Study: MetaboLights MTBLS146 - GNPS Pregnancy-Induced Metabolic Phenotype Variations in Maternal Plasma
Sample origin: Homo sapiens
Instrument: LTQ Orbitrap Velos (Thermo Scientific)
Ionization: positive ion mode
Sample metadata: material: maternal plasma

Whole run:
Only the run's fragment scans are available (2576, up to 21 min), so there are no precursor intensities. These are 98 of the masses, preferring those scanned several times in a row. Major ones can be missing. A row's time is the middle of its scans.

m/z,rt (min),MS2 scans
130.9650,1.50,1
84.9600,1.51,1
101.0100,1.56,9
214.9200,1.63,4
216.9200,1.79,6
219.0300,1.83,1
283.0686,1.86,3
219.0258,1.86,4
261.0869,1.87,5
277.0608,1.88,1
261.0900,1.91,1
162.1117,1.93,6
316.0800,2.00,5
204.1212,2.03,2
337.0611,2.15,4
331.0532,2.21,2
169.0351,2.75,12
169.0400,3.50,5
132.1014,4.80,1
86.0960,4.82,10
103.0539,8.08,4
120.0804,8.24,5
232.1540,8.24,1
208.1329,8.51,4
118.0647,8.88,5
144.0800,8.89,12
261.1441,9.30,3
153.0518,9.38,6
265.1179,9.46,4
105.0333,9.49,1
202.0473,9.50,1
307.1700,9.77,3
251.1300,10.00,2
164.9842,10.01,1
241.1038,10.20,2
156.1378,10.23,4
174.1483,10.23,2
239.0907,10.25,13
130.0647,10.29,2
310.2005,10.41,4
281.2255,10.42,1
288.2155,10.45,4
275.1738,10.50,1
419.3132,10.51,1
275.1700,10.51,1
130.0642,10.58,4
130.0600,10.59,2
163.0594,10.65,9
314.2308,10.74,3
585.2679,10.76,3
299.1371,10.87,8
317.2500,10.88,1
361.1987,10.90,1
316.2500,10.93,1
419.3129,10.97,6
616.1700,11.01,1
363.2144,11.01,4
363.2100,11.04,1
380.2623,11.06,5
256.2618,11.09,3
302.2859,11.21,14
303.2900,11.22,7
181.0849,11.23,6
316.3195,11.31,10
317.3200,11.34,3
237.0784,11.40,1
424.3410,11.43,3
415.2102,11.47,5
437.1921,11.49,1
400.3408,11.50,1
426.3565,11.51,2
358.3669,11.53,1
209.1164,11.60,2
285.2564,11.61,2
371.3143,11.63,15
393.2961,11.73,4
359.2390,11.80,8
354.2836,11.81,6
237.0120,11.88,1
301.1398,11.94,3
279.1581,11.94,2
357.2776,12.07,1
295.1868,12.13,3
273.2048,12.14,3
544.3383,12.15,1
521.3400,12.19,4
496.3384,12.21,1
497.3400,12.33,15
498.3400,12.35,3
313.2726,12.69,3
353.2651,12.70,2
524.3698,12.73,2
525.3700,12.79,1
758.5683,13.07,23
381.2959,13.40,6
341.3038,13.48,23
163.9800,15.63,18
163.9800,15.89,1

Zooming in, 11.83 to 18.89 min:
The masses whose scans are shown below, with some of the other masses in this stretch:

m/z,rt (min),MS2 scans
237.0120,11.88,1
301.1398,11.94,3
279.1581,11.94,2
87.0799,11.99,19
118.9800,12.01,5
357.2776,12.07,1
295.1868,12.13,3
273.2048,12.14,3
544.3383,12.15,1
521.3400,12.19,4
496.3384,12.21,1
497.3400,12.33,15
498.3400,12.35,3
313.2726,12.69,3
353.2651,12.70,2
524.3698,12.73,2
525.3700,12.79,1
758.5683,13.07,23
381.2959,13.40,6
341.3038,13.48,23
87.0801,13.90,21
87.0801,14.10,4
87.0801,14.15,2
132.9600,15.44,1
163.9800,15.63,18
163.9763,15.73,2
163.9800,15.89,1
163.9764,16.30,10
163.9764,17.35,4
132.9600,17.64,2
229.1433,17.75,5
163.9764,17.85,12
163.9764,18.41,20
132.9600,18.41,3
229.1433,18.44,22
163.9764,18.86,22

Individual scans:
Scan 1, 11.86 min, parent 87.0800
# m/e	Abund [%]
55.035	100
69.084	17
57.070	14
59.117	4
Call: Mass differences fit CH2O to 57.070. Tentative composition C5H11O+. This scan alone may not settle the call. Much of the strong signal is not assigned to this ion.

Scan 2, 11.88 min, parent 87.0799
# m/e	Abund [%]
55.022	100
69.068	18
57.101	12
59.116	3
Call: Ion formula C5H11O+; adduct and structure open. This scan alone may not settle the call. Much of the strong signal is not assigned to this ion.

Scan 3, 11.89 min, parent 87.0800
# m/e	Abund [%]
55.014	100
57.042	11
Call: Ion formula C5H11O+; adduct and structure open. This scan alone may not settle the call. Much of the strong signal is not assigned to this ion.

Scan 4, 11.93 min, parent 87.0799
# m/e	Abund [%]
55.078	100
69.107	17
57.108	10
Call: Tentative composition C5H11O+. This scan alone may not settle the call. Much of the strong signal is not assigned to this ion.

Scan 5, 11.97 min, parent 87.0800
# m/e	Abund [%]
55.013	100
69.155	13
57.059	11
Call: Tentative composition C5H11O+. This scan alone may not settle the call. Much of the strong signal is not assigned to this ion.

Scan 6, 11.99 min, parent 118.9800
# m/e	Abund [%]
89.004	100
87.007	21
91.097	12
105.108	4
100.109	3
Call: Reads as inorganic or metal-containing ion. This scan alone may not settle the call. Estimated probability 0.78.

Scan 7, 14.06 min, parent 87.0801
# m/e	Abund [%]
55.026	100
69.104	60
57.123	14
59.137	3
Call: Ion formula C5H11O+; adduct and structure open. This scan alone may not settle the call. Much of the strong signal is not assigned to this ion.

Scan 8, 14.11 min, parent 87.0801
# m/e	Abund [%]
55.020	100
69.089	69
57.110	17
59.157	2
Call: Tentative composition C5H11O+. This scan alone may not settle the call. Much of the strong signal is not assigned to this ion.

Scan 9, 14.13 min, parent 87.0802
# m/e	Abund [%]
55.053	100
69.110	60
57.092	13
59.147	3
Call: Mass differences fit CH4O to 55.053. Likely formula C5H10O ([M+H]+, ion C5H11O+). Estimated probability 0.91. Class: Organooxygen compounds. This scan alone may not settle the call.
Chance of each structure for C5H10O [M+H]+:
Isovaleraldehyde, CC(C)CC=O (0.16)
2-methylbutanal, CCC(C)C=O (0.08)
2-methyl-3-buten-2-ol, C=CC(C)(C)O (0.05)
2-penten-1-ol, CCC=CCO (0.03)
other (0.68)

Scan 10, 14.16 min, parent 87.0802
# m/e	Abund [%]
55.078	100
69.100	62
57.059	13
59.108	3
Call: Ion formula C5H11O+; adduct and structure open. This scan alone may not settle the call. Much of the strong signal is not assigned to this ion.

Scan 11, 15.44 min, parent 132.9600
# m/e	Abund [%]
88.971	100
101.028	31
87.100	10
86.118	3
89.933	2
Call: Reads as inorganic or metal-containing ion. This scan alone may not settle the call. Estimated probability 0.78.

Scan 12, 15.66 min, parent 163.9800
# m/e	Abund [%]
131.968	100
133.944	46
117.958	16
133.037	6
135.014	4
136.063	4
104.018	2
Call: Reads as inorganic or metal-containing ion. This scan alone may not settle the call. Estimated probability 0.78.

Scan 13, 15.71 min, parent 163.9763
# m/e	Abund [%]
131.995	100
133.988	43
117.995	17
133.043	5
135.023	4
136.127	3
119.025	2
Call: Reads as inorganic or metal-containing ion. This scan alone may not settle the call. Estimated probability 0.77.

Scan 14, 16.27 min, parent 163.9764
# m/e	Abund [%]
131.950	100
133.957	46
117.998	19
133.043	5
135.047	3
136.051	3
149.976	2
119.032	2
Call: Reads as inorganic or metal-containing ion. Estimated probability 0.80.

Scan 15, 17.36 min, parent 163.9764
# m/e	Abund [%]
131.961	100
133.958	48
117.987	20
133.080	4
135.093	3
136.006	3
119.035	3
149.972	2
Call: Reads as inorganic or metal-containing ion. Estimated probability 0.65.

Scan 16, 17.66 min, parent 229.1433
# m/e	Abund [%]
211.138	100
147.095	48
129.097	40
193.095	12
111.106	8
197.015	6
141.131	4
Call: Ion formula C12H21O4+; adduct and structure open. This scan alone may not settle the call. Much of the strong signal is not assigned to this ion.

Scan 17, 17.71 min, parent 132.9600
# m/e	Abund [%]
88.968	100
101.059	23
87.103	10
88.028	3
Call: Reads as inorganic or metal-containing ion. This scan alone may not settle the call. Estimated probability 0.78.

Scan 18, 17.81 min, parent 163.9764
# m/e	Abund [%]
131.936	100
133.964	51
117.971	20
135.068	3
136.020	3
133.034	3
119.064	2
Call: Reads as inorganic or metal-containing ion. This scan alone may not settle the call. Estimated probability 0.67.

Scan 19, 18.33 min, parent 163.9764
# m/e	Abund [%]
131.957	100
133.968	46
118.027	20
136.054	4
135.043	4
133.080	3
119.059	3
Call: Reads as inorganic or metal-containing ion. This scan alone may not settle the call. Estimated probability 0.65.

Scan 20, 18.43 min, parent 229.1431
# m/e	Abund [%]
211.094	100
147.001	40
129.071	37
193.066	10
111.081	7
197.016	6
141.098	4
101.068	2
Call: Ion formula C12H21O4+; adduct and structure open. This scan alone may not settle the call. Much of the strong signal is not assigned to this ion.

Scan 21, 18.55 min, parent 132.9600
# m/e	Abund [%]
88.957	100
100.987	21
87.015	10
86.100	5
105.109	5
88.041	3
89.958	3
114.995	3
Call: Reads as inorganic or metal-containing ion. This scan alone may not settle the call. Estimated probability 0.78.

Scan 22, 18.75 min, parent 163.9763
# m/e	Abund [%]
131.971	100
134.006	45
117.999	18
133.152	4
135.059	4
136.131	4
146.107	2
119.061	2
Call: Reads as inorganic or metal-containing ion. This scan alone may not settle the call. Estimated probability 0.71.

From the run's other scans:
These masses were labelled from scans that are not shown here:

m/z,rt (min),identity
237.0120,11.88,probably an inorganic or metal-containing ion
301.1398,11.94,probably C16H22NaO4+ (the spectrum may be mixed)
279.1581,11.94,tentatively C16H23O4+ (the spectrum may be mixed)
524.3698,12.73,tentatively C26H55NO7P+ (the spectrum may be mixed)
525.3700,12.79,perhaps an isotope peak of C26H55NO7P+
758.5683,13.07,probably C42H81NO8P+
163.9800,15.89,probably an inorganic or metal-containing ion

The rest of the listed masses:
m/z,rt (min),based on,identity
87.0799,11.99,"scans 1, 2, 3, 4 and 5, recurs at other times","tentatively C5H11O+ (the spectrum may be mixed) (perhaps background, or a peak's tail)"
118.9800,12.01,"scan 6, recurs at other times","probably an inorganic or metal-containing ion (perhaps background, or a peak's tail)"
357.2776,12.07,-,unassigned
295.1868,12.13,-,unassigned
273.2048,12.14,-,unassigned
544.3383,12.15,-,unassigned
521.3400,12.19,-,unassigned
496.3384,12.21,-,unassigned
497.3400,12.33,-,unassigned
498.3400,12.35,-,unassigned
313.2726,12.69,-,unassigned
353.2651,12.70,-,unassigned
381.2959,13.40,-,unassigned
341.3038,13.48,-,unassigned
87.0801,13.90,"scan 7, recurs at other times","probably C5H11O+ (the spectrum may be mixed) (perhaps background, or a peak's tail)"
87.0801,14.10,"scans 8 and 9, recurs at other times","probably C5H10O [M+H]+ (perhaps background, or a peak's tail)"
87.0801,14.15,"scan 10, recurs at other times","probably C5H11O+ (the spectrum may be mixed) (perhaps background, or a peak's tail)"
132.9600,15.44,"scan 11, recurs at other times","probably an inorganic or metal-containing ion (perhaps background, or a peak's tail)"
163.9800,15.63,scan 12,probably an inorganic or metal-containing ion
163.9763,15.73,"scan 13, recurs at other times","probably an inorganic or metal-containing ion (perhaps background, or a peak's tail)"
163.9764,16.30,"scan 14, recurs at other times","probably an inorganic or metal-containing ion (perhaps background, or a peak's tail)"
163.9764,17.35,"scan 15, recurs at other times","probably an inorganic or metal-containing ion (perhaps background, or a peak's tail)"
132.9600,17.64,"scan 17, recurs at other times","probably an inorganic or metal-containing ion (perhaps background, or a peak's tail)"
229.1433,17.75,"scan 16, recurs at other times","probably C12H21O4+ (the spectrum may be mixed) (perhaps background, or a peak's tail)"
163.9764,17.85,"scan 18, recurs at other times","probably an inorganic or metal-containing ion (perhaps background, or a peak's tail)"
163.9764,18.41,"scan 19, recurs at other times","probably an inorganic or metal-containing ion (perhaps background, or a peak's tail)"
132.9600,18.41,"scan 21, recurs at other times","probably an inorganic or metal-containing ion (perhaps background, or a peak's tail)"
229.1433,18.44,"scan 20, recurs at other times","probably C12H21O4+ (the spectrum may be mixed) (perhaps background, or a peak's tail)"
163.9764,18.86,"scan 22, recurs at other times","probably an inorganic or metal-containing ion (perhaps background, or a peak's tail)"